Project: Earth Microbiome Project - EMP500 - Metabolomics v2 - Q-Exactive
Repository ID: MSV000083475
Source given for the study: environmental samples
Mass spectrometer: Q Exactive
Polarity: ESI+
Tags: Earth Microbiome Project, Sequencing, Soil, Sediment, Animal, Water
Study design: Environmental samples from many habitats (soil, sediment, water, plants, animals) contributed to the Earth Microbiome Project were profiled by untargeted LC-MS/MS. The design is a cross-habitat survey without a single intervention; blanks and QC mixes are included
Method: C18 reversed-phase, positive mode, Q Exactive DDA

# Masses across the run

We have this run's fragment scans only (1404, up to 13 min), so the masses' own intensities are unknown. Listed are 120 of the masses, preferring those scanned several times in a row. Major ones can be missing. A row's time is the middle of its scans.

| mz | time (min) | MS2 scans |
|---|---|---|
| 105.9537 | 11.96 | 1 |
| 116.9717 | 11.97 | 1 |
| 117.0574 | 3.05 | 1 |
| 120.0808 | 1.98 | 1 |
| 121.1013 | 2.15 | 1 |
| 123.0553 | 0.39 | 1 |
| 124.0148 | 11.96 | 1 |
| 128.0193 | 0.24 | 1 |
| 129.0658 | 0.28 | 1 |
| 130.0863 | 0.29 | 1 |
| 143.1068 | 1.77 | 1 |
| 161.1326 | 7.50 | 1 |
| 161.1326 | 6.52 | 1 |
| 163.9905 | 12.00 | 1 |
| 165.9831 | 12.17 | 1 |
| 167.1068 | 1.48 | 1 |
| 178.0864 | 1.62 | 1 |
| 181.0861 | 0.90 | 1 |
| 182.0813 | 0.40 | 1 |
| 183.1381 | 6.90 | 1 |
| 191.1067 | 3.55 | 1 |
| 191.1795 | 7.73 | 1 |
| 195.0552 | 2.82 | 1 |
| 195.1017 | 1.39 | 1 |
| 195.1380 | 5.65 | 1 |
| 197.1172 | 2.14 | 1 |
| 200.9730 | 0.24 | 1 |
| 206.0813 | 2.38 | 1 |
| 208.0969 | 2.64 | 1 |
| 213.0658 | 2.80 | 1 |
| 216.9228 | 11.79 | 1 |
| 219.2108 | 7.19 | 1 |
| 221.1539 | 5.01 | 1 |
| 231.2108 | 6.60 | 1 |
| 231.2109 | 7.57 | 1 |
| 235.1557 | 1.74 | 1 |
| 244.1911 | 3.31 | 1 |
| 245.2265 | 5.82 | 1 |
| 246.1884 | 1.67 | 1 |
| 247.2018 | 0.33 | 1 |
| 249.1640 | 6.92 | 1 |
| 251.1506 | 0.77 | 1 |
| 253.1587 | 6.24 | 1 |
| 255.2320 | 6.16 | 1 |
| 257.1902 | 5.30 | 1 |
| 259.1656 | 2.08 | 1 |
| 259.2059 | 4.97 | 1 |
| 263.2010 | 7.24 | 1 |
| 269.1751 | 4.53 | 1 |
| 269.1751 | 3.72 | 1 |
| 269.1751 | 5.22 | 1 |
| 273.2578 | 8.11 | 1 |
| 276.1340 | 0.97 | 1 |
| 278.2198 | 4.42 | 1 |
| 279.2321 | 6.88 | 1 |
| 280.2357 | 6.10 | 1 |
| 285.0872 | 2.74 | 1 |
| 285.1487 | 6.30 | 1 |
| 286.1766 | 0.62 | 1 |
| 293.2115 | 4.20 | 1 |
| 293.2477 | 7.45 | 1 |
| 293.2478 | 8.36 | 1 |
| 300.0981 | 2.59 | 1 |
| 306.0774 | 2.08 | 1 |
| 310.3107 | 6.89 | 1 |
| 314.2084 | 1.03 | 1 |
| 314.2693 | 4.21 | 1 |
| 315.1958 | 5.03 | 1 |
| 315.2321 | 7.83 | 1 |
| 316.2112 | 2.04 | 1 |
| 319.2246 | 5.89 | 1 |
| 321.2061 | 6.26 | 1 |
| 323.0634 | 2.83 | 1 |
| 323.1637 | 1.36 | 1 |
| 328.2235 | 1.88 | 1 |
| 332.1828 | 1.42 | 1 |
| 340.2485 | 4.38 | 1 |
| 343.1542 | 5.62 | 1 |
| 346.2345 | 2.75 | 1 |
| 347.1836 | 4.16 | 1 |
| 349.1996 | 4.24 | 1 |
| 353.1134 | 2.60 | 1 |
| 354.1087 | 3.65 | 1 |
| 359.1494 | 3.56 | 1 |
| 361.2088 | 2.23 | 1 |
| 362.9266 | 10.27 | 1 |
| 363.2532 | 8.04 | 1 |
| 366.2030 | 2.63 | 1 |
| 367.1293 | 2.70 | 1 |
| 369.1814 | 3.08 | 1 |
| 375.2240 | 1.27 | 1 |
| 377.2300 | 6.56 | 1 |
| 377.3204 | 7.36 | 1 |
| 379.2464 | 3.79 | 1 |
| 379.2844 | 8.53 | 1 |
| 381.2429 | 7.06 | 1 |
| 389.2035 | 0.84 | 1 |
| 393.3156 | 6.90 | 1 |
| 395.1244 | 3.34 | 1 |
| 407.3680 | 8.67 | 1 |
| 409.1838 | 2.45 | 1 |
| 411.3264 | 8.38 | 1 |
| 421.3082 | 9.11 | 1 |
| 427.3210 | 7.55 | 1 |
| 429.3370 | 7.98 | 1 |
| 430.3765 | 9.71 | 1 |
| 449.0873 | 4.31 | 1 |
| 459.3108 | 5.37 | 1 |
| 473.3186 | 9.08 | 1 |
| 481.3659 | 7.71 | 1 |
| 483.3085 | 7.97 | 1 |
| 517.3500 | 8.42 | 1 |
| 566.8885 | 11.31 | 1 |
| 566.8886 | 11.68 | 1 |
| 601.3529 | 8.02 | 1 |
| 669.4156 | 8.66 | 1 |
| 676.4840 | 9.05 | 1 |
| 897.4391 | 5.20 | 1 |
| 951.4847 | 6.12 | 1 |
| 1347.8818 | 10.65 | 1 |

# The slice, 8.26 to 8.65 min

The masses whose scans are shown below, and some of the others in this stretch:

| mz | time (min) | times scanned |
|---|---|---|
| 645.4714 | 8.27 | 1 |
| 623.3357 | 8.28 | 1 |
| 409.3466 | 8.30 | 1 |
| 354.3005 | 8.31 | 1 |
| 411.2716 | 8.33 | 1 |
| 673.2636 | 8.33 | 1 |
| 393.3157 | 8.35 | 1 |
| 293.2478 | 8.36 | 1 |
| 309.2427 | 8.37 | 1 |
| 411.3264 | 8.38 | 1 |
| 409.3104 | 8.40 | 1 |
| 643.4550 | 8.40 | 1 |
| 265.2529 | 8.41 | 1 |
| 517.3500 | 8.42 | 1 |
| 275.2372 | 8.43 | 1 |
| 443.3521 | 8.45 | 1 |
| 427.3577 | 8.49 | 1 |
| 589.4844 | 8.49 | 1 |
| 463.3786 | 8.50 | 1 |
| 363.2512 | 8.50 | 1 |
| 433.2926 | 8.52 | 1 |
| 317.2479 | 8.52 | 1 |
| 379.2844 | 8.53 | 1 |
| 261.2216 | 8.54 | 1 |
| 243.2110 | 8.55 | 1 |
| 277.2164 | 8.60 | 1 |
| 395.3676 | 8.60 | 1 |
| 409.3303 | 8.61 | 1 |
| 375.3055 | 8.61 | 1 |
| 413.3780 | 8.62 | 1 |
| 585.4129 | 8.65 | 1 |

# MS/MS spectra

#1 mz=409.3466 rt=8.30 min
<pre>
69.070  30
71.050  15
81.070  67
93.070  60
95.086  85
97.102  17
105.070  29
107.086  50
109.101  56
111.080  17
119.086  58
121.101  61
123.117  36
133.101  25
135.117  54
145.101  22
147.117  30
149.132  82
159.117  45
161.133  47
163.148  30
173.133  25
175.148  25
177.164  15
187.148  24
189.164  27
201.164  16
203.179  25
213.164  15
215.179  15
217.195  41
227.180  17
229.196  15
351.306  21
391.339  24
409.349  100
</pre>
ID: Composition C29H45O+; not identified further. Estimated probability 1.00.
Peak formulas, by exact mass:
409.349 C29H45O+ (precursor)
351.306 C26H39+ (loss of C3H6O)
229.196 C17H25+ (loss of C12H20O)
227.180 C17H23+ (loss of C12H22O)
217.195 C16H25+ (loss of C13H20O)
215.179 C16H23+ (loss of C13H22O)
213.164 C16H21+ (loss of C13H24O)
203.179 C15H23+
201.164 C15H21+
189.164 C14H21+
187.148 C14H19+
177.164 C13H21+
175.148 C13H19+
173.133 C13H17+
163.148 C12H19+
161.133 C12H17+
159.117 C12H15+
149.132 C11H17+
147.117 C11H15+
145.101 C11H13+
135.117 C10H15+
123.117 C9H15+
119.086 C9H11+
111.080 C7H11O+
109.101 C8H13+
107.086 C8H11+
105.070 C8H9+
97.102 C7H13+
95.086 C7H11+
93.070 C7H9+
81.070 C6H9+
71.050 C4H7O+
69.070 C5H9+

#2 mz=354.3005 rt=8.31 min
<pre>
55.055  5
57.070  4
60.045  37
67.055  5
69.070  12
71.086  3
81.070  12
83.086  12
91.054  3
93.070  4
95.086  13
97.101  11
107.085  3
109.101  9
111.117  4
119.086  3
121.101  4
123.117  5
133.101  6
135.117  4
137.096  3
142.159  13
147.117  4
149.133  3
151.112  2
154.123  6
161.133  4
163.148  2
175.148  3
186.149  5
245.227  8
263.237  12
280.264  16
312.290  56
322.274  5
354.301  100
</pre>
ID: Composition C21H40NO3+; not identified further. Estimated probability 1.00.
Peak formulas, by exact mass:
354.301 C21H40NO3+ (precursor)
322.274 C20H36NO2+ (loss of CH4O)
312.290 C19H38NO2+ (loss of C2H2O)
280.264 C18H34NO+ (loss of C3H6O2)
263.237 C18H31O+ (loss of C3H9NO2)
245.227 C18H29+
186.149 C10H20NO2+ (loss of C11H20O)
175.148 C13H19+
163.148 C12H19+ (loss of C9H21NO3)
161.133 C12H17+
154.123 C9H16NO+
151.112 C10H15O+
149.133 C11H17+
147.117 C11H15+
142.159 C9H20N+
137.096 C9H13O+
135.117 C10H15+
123.117 C9H15+
119.086 C9H11+
111.117 C8H15+
109.101 C8H13+
107.085 C8H11+
97.101 C7H13+
95.086 C7H11+
93.070 C7H9+
91.054 C7H7+
83.086 C6H11+
81.070 C6H9+
71.086 C5H11+
69.070 C5H9+
67.055 C5H7+
60.045 C2H6NO+
57.070 C4H9+
55.055 C4H7+

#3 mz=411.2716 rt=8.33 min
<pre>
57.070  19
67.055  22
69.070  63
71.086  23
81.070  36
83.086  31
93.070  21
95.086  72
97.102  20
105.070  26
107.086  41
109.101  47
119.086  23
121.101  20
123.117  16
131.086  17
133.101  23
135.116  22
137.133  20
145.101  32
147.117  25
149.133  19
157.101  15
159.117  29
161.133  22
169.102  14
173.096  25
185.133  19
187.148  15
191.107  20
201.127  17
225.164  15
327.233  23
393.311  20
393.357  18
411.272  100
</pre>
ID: Small ions: 161.133 C12H17+, 159.117 C12H15+, 149.133 C11H17+, 147.117 C11H15+, 145.101 C11H13+, 137.133 C10H17+, 123.117 C9H15+, 119.086 C9H11+, 109.101 C8H13+, 107.086 C8H11+, 105.070 C8H9+, 97.102 C7H13+, 95.086 C7H11+, 93.070 C7H9+, 83.086 C6H11+, 81.070 C6H9+, 71.086 C5H11+, 69.070 C5H9+, 67.055 C5H7+, 57.070 C4H9+. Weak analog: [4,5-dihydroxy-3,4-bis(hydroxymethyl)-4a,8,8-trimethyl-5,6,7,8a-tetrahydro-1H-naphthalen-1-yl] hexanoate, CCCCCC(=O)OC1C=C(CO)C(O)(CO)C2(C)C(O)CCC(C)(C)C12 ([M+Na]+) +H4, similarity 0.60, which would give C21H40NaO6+.

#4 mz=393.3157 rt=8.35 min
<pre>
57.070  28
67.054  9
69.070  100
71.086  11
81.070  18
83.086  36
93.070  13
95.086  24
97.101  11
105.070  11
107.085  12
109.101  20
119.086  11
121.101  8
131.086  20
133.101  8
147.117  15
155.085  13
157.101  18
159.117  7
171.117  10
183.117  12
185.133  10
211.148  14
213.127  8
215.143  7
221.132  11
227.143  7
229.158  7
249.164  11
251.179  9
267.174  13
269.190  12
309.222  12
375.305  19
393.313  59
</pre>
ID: Tentative composition C28H41O+. Estimated probability 0.54.
Peak formulas, by exact mass:
393.313 C28H41O+ (precursor)
375.305 C28H39+ (loss of H2O)
309.222 C22H29O+ (loss of C6H12)
269.190 C19H25O+ (loss of C9H16)
267.174 C19H23O+ (loss of C9H18)
251.179 C19H23+ (loss of C9H18O)
249.164 C19H21+ (loss of C9H20O)
229.158 C16H21O+ (loss of C12H20)
227.143 C16H19O+ (loss of C12H22)
215.143 C15H19O+ (loss of C13H22)
213.127 C15H17O+ (loss of C13H24)
211.148 C16H19+ (loss of C12H22O)
185.133 C14H17+
183.117 C14H15+
171.117 C13H15+
159.117 C12H15+
157.101 C12H13+
155.085 C12H11+
147.117 C11H15+
131.086 C10H11+
119.086 C9H11+
109.101 C8H13+
107.085 C8H11+
105.070 C8H9+
97.101 C7H13+
95.086 C7H11+
93.070 C7H9+
83.086 C6H11+
81.070 C6H9+
71.086 C5H11+
69.070 C5H9+
67.054 C5H7+
57.070 C4H9+

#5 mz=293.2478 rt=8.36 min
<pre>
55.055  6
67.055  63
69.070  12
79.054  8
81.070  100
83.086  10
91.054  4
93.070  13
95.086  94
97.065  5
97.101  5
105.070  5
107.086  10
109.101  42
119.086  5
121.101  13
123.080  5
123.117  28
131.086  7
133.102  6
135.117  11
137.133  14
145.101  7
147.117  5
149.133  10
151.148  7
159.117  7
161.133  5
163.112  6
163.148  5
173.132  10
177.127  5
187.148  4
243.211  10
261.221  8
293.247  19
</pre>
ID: A weak lead: FA 18:3 methyl ester, C19H32O2, [M+H]+. Estimated probability 0.59.
Peak formulas, by exact mass:
293.247 C19H33O2+ (precursor)
261.221 C18H29O+ (loss of CH4O)
243.211 C18H27+
177.127 C12H17O+ (loss of C7H16O)
163.148 C12H19+ (loss of C7H14O2)
163.112 C11H15O+ (loss of C8H18O)
161.133 C12H17+ (loss of C7H16O2)
159.117 C12H15+
151.148 C11H19+ (loss of C8H14O2)
149.133 C11H17+ (loss of C8H16O2)
147.117 C11H15+ (loss of C8H18O2)
145.101 C11H13+
137.133 C10H17+ (loss of C9H16O2)
135.117 C10H15+ (loss of C9H18O2)
131.086 C10H11+
123.117 C9H15+ (loss of C10H18O2)
123.080 C8H11O+ (loss of C11H22O)
119.086 C9H11+ (loss of C10H22O2)
109.101 C8H13+ (loss of C11H20O2)
107.086 C8H11+ (loss of C11H22O2)
105.070 C8H9+ (loss of C11H24O2)
97.101 C7H13+ (loss of C12H20O2)
97.065 C6H9O+ (loss of C13H24O)
95.086 C7H11+ (loss of C12H22O2)
93.070 C7H9+
91.054 C7H7+
83.086 C6H11+
81.070 C6H9+
79.054 C6H7+
69.070 C5H9+
67.055 C5H7+
55.055 C4H7+

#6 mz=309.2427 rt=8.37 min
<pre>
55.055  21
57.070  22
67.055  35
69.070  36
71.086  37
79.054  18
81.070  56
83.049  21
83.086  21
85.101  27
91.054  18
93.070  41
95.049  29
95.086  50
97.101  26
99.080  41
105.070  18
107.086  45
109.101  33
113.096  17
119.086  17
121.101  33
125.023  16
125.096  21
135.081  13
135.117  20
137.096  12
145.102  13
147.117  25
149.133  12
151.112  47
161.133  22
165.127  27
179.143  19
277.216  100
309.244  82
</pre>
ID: Composition C19H33O3+; not identified further. Estimated probability 1.00.
Peak formulas, by exact mass:
309.244 C19H33O3+ (precursor)
277.216 C18H29O2+ (loss of CH4O)
179.143 C12H19O+ (loss of C7H14O2)
165.127 C11H17O+ (loss of C8H16O2)
161.133 C12H17+ (loss of C7H16O3)
151.112 C10H15O+ (loss of C9H18O2)
149.133 C11H17+ (loss of C8H16O3)
147.117 C11H15+ (loss of C8H18O3)
145.102 C11H13+
137.096 C9H13O+ (loss of C10H20O2)
135.117 C10H15+ (loss of C9H18O3)
135.081 C9H11O+ (loss of C10H22O2)
125.096 C8H13O+ (loss of C11H20O2)
125.023 C6H5O3+ (loss of C13H28)
119.086 C9H11+ (loss of C10H22O3)
113.096 C7H13O+ (loss of C12H20O2)
109.101 C8H13+
107.086 C8H11+
105.070 C8H9+
99.080 C6H11O+
97.101 C7H13+
95.086 C7H11+
95.049 C6H7O+
93.070 C7H9+
91.054 C7H7+
85.101 C6H13+
83.086 C6H11+
83.049 C5H7O+
81.070 C6H9+
79.054 C6H7+
71.086 C5H11+
69.070 C5H9+
67.055 C5H7+
57.070 C4H9+
55.055 C4H7+

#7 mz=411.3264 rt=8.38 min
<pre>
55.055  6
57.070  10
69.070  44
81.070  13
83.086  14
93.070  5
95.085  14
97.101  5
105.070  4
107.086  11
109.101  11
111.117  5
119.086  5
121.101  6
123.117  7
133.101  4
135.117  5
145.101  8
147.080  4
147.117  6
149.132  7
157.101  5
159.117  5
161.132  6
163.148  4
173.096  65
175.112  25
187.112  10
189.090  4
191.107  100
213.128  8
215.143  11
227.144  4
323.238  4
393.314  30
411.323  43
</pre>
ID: C28H43O2+; most likely C28H42O2 as [M+H]+. No structure assigned. Estimated probability 0.87.
Chance of each structure:
CC(C)C(C)C=CC(C)C1CCC2C3=C(CCC21C)C1(C)CCC(O)CC1=CC3=O as [M+H]+, p=0.44
Ergosterol peroxide, CC(C)C(C)C=CC(C)C1CCC2C1(C)CCC1C23C=CC2(CC(O)CCC12C)OO3 as [M+H-H2O]+, p=0.04
none of these, p=0.52
Peak formulas, by exact mass:
411.323 C28H43O2+ (precursor)
323.238 C23H31O+ (loss of C5H12O)
227.144 C16H19O+ (loss of C12H24O)
215.143 C15H19O+ (loss of C13H24O)
213.128 C15H17O+ (loss of C13H26O)
191.107 C12H15O2+
187.112 C13H15O+
175.112 C12H15O+
173.096 C12H13O+
161.132 C12H17+
159.117 C12H15+
157.101 C12H13+
149.132 C11H17+
147.117 C11H15+
145.101 C11H13+
135.117 C10H15+
123.117 C9H15+
119.086 C9H11+
111.117 C8H15+
109.101 C8H13+
107.086 C8H11+
105.070 C8H9+
97.101 C7H13+
95.085 C7H11+
93.070 C7H9+
83.086 C6H11+
81.070 C6H9+
69.070 C5H9+
57.070 C4H9+
55.055 C4H7+

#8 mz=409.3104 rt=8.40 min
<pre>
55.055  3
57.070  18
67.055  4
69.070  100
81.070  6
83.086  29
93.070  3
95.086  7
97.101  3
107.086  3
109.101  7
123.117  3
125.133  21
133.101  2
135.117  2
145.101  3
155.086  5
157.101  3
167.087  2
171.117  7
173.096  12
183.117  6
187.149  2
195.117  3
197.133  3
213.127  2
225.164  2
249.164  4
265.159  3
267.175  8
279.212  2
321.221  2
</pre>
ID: Composition C28H41O2+; not identified further. Estimated probability 0.97.
Peak formulas, by exact mass:
267.175 C19H23O+ (loss of C9H18O)
183.117 C14H15+
173.096 C12H13O+
171.117 C13H15+
155.086 C12H11+
125.133 C9H17+
109.101 C8H13+
95.086 C7H11+
83.086 C6H11+
81.070 C6H9+
69.070 C5H9+
57.070 C4H9+

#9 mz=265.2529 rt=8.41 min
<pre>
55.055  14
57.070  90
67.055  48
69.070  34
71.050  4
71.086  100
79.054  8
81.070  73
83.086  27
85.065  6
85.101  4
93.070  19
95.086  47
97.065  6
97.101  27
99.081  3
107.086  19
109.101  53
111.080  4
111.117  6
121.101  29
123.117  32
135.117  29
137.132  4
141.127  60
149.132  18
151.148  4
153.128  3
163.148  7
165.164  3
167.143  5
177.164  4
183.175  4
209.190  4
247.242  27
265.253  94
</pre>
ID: Composition C18H33O+; not identified further. Estimated probability 1.00. Class: Fatty Acyls.
Peak formulas, by exact mass:
265.253 C18H33O+ (precursor)
247.242 C18H31+ (loss of H2O)
209.190 C14H25O+ (loss of C4H8)
183.175 C12H23O+ (loss of C6H10)
167.143 C11H19O+ (loss of C7H14)
163.148 C12H19+ (loss of C6H14O)
151.148 C11H19+ (loss of C7H14O)
149.132 C11H17+ (loss of C7H16O)
141.127 C9H17O+ (loss of C9H16)
135.117 C10H15+ (loss of C8H18O)
123.117 C9H15+ (loss of C9H18O)
111.117 C8H15+ (loss of C10H18O)
111.080 C7H11O+ (loss of C11H22)
109.101 C8H13+ (loss of C10H20O)
107.086 C8H11+ (loss of C10H22O)
97.101 C7H13+ (loss of C11H20O)
97.065 C6H9O+ (loss of C12H24)
95.086 C7H11+ (loss of C11H22O)
93.070 C7H9+ (loss of C11H24O)
85.065 C5H9O+ (loss of C13H24)
83.086 C6H11+ (loss of C12H22O)
81.070 C6H9+ (loss of C12H24O)
79.054 C6H7+ (loss of C12H26O)
71.086 C5H11+ (loss of C13H22O)
69.070 C5H9+ (loss of C13H24O)
67.055 C5H7+ (loss of C13H26O)
57.070 C4H9+
55.055 C4H7+

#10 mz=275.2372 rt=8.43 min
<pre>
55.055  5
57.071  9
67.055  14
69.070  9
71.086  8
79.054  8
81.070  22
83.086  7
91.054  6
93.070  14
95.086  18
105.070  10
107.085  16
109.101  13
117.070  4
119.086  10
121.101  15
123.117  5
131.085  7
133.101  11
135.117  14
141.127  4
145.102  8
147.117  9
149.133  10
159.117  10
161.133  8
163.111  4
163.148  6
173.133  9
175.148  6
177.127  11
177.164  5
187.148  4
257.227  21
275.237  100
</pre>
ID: Elutes with scan 5, and together they fit one molecule, C19H32O2, as [M+H]+ there and [M+H-H2O]+ here. So this ion is probably C19H31O+.
Peak formulas, by exact mass:
275.237 C19H31O+ (precursor)
257.227 C19H29+ (loss of H2O)
187.148 C14H19+ (loss of C5H12O)
177.164 C13H21+ (loss of C6H10O)
177.127 C12H17O+ (loss of C7H14)
175.148 C13H19+ (loss of C6H12O)
173.133 C13H17+ (loss of C6H14O)
163.148 C12H19+ (loss of C7H12O)
163.111 C11H15O+ (loss of C8H16)
161.133 C12H17+ (loss of C7H14O)
159.117 C12H15+ (loss of C7H16O)
149.133 C11H17+ (loss of C8H14O)
147.117 C11H15+ (loss of C8H16O)
145.102 C11H13+ (loss of C8H18O)
141.127 C9H17O+ (loss of C10H14)
135.117 C10H15+ (loss of C9H16O)
131.085 C10H11+ (loss of C9H20O)
123.117 C9H15+ (loss of C10H16O)
119.086 C9H11+ (loss of C10H20O)
117.070 C9H9+ (loss of C10H22O)
109.101 C8H13+ (loss of C11H18O)
107.085 C8H11+ (loss of C11H20O)
105.070 C8H9+ (loss of C11H22O)
95.086 C7H11+ (loss of C12H20O)
93.070 C7H9+ (loss of C12H22O)
91.054 C7H7+ (loss of C12H24O)
83.086 C6H11+ (loss of C13H20O)
81.070 C6H9+ (loss of C13H22O)
79.054 C6H7+ (loss of C13H24O)
71.086 C5H11+
69.070 C5H9+
67.055 C5H7+
57.071 C4H9+
55.055 C4H7+

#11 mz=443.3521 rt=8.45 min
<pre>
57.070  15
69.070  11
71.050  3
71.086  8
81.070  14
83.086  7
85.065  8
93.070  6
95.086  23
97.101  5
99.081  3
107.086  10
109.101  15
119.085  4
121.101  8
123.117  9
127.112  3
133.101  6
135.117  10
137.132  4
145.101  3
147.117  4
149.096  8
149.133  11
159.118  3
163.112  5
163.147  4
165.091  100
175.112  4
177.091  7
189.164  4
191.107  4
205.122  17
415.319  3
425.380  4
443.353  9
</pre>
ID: Composition C29H47O3+; not identified further. Estimated probability 1.00.
Chance of each structure:
13'-carboxy-alpha-tocopherol, Cc1c(C)c2c(c(C)c1O)CCC(C)(CCCC(C)CCCC(C)CCCC(C)C(=O)O)O2 as [M+H-H2O]+, p=0.09
CC(C=O)=CCCC(C)CCCC(C)CCCC1(C)CCc2c(C)c(O)c(C)c(C)c2O1 as [M+H]+ (in silico), p=0.03
none of these, p=0.88
Peak formulas, by exact mass:
443.353 C29H47O3+ (precursor)
205.122 C13H17O2+
191.107 C12H15O2+
177.091 C11H13O2+
165.091 C10H13O2+
163.112 C11H15O+
149.133 C11H17+
149.096 C10H13O+
137.132 C10H17+
135.117 C10H15+
123.117 C9H15+
119.085 C9H11+
109.101 C8H13+
107.086 C8H11+
97.101 C7H13+
95.086 C7H11+
93.070 C7H9+
85.065 C5H9O+
83.086 C6H11+
81.070 C6H9+
71.086 C5H11+
69.070 C5H9+
57.070 C4H9+

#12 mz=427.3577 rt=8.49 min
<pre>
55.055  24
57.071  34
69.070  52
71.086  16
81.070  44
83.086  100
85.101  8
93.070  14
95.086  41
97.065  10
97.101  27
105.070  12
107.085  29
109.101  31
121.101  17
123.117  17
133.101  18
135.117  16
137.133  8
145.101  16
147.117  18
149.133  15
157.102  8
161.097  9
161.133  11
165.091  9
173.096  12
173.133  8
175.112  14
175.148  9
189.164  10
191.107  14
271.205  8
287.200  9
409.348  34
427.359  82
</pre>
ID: Composition C29H47O2+; not identified further. May be an in-source fragment. Estimated probability 1.00.
Peak formulas, by exact mass:
427.359 C29H47O2+ (precursor)
287.200 C19H27O2+ (loss of C10H20)
271.205 C19H27O+ (loss of C10H20O)
191.107 C12H15O2+
189.164 C14H21+
175.148 C13H19+
175.112 C12H15O+
173.133 C13H17+
173.096 C12H13O+
165.091 C10H13O2+
161.133 C12H17+
161.097 C11H13O+
157.102 C12H13+
149.133 C11H17+
147.117 C11H15+
145.101 C11H13+
137.133 C10H17+
135.117 C10H15+
123.117 C9H15+
109.101 C8H13+
107.085 C8H11+
105.070 C8H9+
97.101 C7H13+
97.065 C6H9O+
95.086 C7H11+
93.070 C7H9+
85.101 C6H13+
83.086 C6H11+
81.070 C6H9+
71.086 C5H11+
69.070 C5H9+
57.071 C4H9+
55.055 C4H7+

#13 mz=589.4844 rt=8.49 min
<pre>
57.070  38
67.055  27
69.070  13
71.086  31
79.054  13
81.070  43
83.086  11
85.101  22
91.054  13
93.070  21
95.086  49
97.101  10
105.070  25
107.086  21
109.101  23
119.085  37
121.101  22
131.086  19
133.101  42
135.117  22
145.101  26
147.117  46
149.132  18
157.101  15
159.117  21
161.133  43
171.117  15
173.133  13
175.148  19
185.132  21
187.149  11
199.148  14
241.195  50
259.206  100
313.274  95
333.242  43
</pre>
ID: C37H65O5+; most likely C37H64O5 as [M+H]+. No structure assigned. Estimated probability 0.92.
Peak formulas, by exact mass:
313.274 C19H37O3+
259.206 C18H27O+
241.195 C18H25+
199.148 C15H19+
187.149 C14H19+
185.132 C14H17+
175.148 C13H19+
173.133 C13H17+
171.117 C13H15+
161.133 C12H17+
159.117 C12H15+
157.101 C12H13+
149.132 C11H17+
147.117 C11H15+
145.101 C11H13+
135.117 C10H15+
131.086 C10H11+
119.085 C9H11+
109.101 C8H13+
107.086 C8H11+
105.070 C8H9+
97.101 C7H13+
95.086 C7H11+
93.070 C7H9+
91.054 C7H7+
85.101 C6H13+
83.086 C6H11+
81.070 C6H9+
79.054 C6H7+
71.086 C5H11+
69.070 C5H9+
67.055 C5H7+
57.070 C4H9+

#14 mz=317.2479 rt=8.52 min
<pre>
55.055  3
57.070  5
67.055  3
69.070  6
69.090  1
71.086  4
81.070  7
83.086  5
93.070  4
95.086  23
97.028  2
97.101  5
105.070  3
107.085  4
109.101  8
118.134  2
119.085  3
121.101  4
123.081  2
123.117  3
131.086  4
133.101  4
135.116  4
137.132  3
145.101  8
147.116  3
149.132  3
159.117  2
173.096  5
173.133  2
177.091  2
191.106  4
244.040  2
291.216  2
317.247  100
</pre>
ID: Composition C21H33O2+; not identified further. Estimated probability 0.99.
Peak formulas, by exact mass:
317.247 C21H33O2+ (precursor)
177.091 C11H13O2+ (loss of C10H20)
173.133 C13H17+ (loss of C8H16O2)
173.096 C12H13O+ (loss of C9H20O)
159.117 C12H15+ (loss of C9H18O2)
149.132 C11H17+ (loss of C10H16O2)
147.116 C11H15+ (loss of C10H18O2)
145.101 C11H13+ (loss of C10H20O2)
137.132 C10H17+ (loss of C11H16O2)
135.116 C10H15+ (loss of C11H18O2)
131.086 C10H11+ (loss of C11H22O2)
123.117 C9H15+ (loss of C12H18O2)
123.081 C8H11O+ (loss of C13H22O)
119.085 C9H11+ (loss of C12H22O2)
109.101 C8H13+
107.085 C8H11+
105.070 C8H9+
97.101 C7H13+
97.028 C5H5O2+
95.086 C7H11+
93.070 C7H9+
83.086 C6H11+
81.070 C6H9+
71.086 C5H11+
69.070 C5H9+
67.055 C5H7+
57.070 C4H9+
55.055 C4H7+

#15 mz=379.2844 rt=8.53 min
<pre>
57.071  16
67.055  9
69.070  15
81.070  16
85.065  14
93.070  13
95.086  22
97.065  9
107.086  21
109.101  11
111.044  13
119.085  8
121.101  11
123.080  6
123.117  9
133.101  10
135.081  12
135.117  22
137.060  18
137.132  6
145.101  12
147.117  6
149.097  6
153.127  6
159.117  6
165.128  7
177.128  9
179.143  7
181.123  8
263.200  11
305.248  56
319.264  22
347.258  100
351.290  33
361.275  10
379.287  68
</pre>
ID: Composition C23H39O4+; not identified further. Estimated probability 0.99.
Peak formulas, by exact mass:
379.287 C23H39O4+ (precursor)
361.275 C23H37O3+ (loss of H2O)
351.290 C22H39O3+ (loss of CO)
347.258 C22H35O3+ (loss of CH4O)
319.264 C21H35O2+ (loss of C2H4O2)
305.248 C20H33O2+ (loss of C3H6O2)
263.200 C17H27O2+ (loss of C6H12O2)
181.123 C11H17O2+ (loss of C12H22O2)
179.143 C12H19O+
177.128 C12H17O+
165.128 C11H17O+
159.117 C12H15+
153.127 C10H17O+
149.097 C10H13O+
147.117 C11H15+
145.101 C11H13+
137.132 C10H17+
137.060 C8H9O2+
135.117 C10H15+
135.081 C9H11O+
123.117 C9H15+
123.080 C8H11O+
119.085 C9H11+
111.044 C6H7O2+
109.101 C8H13+
107.086 C8H11+
97.065 C6H9O+
95.086 C7H11+
93.070 C7H9+
85.065 C5H9O+
81.070 C6H9+
69.070 C5H9+
67.055 C5H7+
57.071 C4H9+

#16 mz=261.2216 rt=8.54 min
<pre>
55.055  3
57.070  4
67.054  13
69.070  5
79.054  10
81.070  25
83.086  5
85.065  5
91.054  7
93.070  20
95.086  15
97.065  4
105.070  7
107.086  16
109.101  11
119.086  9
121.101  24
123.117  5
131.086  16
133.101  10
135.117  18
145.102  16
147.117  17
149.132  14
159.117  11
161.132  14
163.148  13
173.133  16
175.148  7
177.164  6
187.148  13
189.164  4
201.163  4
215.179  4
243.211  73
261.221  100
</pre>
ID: A weak lead: FA 18:3, C18H30O2, [M+H-H2O]+. Estimated probability 0.54.
Peak formulas, by exact mass:
261.221 C18H29O+ (precursor)
243.211 C18H27+ (loss of H2O)
215.179 C16H23+ (loss of C2H6O)
201.163 C15H21+ (loss of C3H8O)
189.164 C14H21+ (loss of C4H8O)
187.148 C14H19+ (loss of C4H10O)
177.164 C13H21+ (loss of C5H8O)
175.148 C13H19+ (loss of C5H10O)
173.133 C13H17+ (loss of C5H12O)
163.148 C12H19+ (loss of C6H10O)
161.132 C12H17+ (loss of C6H12O)
159.117 C12H15+ (loss of C6H14O)
149.132 C11H17+ (loss of C7H12O)
147.117 C11H15+ (loss of C7H14O)
145.102 C11H13+ (loss of C7H16O)
135.117 C10H15+ (loss of C8H14O)
131.086 C10H11+ (loss of C8H18O)
123.117 C9H15+ (loss of C9H14O)
119.086 C9H11+ (loss of C9H18O)
109.101 C8H13+ (loss of C10H16O)
107.086 C8H11+ (loss of C10H18O)
105.070 C8H9+ (loss of C10H20O)
97.065 C6H9O+ (loss of C12H20)
95.086 C7H11+ (loss of C11H18O)
93.070 C7H9+ (loss of C11H20O)
91.054 C7H7+ (loss of C11H22O)
85.065 C5H9O+ (loss of C13H20)
83.086 C6H11+ (loss of C12H18O)
81.070 C6H9+ (loss of C12H20O)
79.054 C6H7+ (loss of C12H22O)
69.070 C5H9+ (loss of C13H20O)
67.054 C5H7+ (loss of C13H22O)
57.070 C4H9+
55.055 C4H7+

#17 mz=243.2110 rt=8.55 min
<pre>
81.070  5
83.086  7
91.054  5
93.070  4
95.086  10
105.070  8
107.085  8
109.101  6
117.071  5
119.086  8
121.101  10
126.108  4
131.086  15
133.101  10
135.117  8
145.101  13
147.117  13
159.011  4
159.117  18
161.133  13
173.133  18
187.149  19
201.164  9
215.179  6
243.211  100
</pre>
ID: Composition C18H27+; not identified further. Estimated probability 1.00.
Peak formulas, by exact mass:
243.211 C18H27+ (precursor)
215.179 C16H23+ (loss of C2H4)
201.164 C15H21+ (loss of C3H6)
187.149 C14H19+ (loss of C4H8)
173.133 C13H17+ (loss of C5H10)
161.133 C12H17+ (loss of C6H10)
159.117 C12H15+ (loss of C6H12)
147.117 C11H15+ (loss of C7H12)
145.101 C11H13+ (loss of C7H14)
135.117 C10H15+ (loss of C8H12)
131.086 C10H11+ (loss of C8H16)
119.086 C9H11+ (loss of C9H16)
117.071 C9H9+ (loss of C9H18)
109.101 C8H13+ (loss of C10H14)
107.085 C8H11+ (loss of C10H16)
105.070 C8H9+ (loss of C10H18)
95.086 C7H11+ (loss of C11H16)
93.070 C7H9+ (loss of C11H18)
91.054 C7H7+ (loss of C11H20)
83.086 C6H11+ (loss of C12H16)
81.070 C6H9+ (loss of C12H18)

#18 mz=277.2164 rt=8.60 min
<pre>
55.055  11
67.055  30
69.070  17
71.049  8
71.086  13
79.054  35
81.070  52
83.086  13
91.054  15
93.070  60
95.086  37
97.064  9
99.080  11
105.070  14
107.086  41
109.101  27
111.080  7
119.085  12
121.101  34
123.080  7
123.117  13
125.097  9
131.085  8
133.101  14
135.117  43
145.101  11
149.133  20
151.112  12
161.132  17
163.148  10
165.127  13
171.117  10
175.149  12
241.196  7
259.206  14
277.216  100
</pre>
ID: Composition C18H29O2+; not identified further. Estimated probability 1.00.
Peak formulas, by exact mass:
277.216 C18H29O2+ (precursor)
259.206 C18H27O+ (loss of H2O)
241.196 C18H25+ (loss of 2 H2O)
175.149 C13H19+ (loss of C5H10O2)
165.127 C11H17O+ (loss of C7H12O)
163.148 C12H19+ (loss of C6H10O2)
161.132 C12H17+ (loss of C6H12O2)
151.112 C10H15O+ (loss of C8H14O)
149.133 C11H17+ (loss of C7H12O2)
145.101 C11H13+ (loss of C7H16O2)
135.117 C10H15+ (loss of C8H14O2)
131.085 C10H11+ (loss of C8H18O2)
125.097 C8H13O+ (loss of C10H16O)
123.117 C9H15+ (loss of C9H14O2)
123.080 C8H11O+ (loss of C10H18O)
119.085 C9H11+ (loss of C9H18O2)
111.080 C7H11O+ (loss of C11H18O)
109.101 C8H13+ (loss of C10H16O2)
107.086 C8H11+ (loss of C10H18O2)
105.070 C8H9+ (loss of C10H20O2)
99.080 C6H11O+ (loss of C12H18O)
97.064 C6H9O+ (loss of C12H20O)
95.086 C7H11+ (loss of C11H18O2)
93.070 C7H9+ (loss of C11H20O2)
91.054 C7H7+ (loss of C11H22O2)
83.086 C6H11+ (loss of C12H18O2)
81.070 C6H9+ (loss of C12H20O2)
79.054 C6H7+ (loss of C12H22O2)
71.086 C5H11+
71.049 C4H7O+
69.070 C5H9+
67.055 C5H7+
55.055 C4H7+

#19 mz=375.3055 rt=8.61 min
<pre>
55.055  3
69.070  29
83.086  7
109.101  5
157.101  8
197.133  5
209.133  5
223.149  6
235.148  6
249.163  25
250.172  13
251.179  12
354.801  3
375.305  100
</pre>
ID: Composition C28H39+; not identified further. Estimated probability 1.00.
Peak formulas, by exact mass:
375.305 C28H39+ (precursor)
251.179 C19H23+ (loss of C9H16)
250.172 C19H22+•
249.163 C19H21+ (loss of C9H18)
235.148 C18H19+ (loss of C10H20)
223.149 C17H19+ (loss of C11H20)
209.133 C16H17+ (loss of C12H22)
197.133 C15H17+ (loss of C13H22)
157.101 C12H13+
109.101 C8H13+
83.086 C6H11+
69.070 C5H9+
55.055 C4H7+

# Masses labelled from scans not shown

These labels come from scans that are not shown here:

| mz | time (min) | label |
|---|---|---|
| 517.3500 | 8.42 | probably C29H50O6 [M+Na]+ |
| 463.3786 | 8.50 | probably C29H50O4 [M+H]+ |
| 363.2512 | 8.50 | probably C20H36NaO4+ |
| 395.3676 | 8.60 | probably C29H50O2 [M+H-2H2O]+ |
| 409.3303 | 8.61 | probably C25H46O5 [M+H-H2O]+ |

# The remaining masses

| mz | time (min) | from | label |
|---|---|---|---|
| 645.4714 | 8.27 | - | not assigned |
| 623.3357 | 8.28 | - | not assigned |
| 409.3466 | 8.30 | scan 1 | C29H45O+ |
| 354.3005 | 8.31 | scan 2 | C21H40NO3+ |
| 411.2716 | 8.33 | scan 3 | not assigned |
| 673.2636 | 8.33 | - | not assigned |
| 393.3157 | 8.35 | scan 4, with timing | probably [M+H-H2O]+ of the molecule that gives 411.3264 (C28H42O2) |
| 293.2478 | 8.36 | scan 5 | tentatively FA 18:3 methyl ester, C19H32O2 [M+H]+ |
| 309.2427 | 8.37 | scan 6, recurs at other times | C19H33O3+ (perhaps background, or a peak's tail) |
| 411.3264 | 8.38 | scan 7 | probably C28H42O2 [M+H]+ |
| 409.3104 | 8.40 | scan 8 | C28H41O2+ |
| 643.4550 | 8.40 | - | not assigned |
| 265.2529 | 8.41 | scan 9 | C18H33O+ |
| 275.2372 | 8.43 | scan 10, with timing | probably [M+H-H2O]+ of the molecule that gives 293.2478 (tentatively FA 18:3 methyl ester) |
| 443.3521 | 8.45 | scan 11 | C29H47O3+ |
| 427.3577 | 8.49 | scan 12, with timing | probably [M+H-2H2O]+ of the molecule that gives 463.3786 (C29H50O4) |
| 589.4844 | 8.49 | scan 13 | probably C37H64O5 [M+H]+ |
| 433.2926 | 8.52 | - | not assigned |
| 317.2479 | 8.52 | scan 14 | C21H33O2+ |
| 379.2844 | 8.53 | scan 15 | C23H39O4+ |
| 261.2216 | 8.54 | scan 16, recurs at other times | tentatively FA 18:3, C18H30O2 [M+H-H2O]+ (perhaps background, or a peak's tail) |
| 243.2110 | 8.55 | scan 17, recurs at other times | C18H27+ (perhaps background, or a peak's tail) |
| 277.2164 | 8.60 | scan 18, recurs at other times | C18H29O2+ (perhaps background, or a peak's tail) |
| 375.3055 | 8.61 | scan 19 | C28H39+ |
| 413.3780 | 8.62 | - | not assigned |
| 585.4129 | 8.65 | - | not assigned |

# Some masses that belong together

- At 8.36 min, 2 masses probably come from one molecule, tentatively FA 18:3 methyl ester (C19H32O2): 293.2478 [M+H]+ and 275.2372 [M+H-H2O]+.
- At 8.38 min, 2 masses probably come from one molecule, C28H42O2: 411.3264 [M+H]+ and 393.3157 [M+H-H2O]+.
- At 8.50 min, 2 masses probably come from one molecule, C29H50O4: 463.3786 [M+H]+ and 427.3577 [M+H-2H2O]+.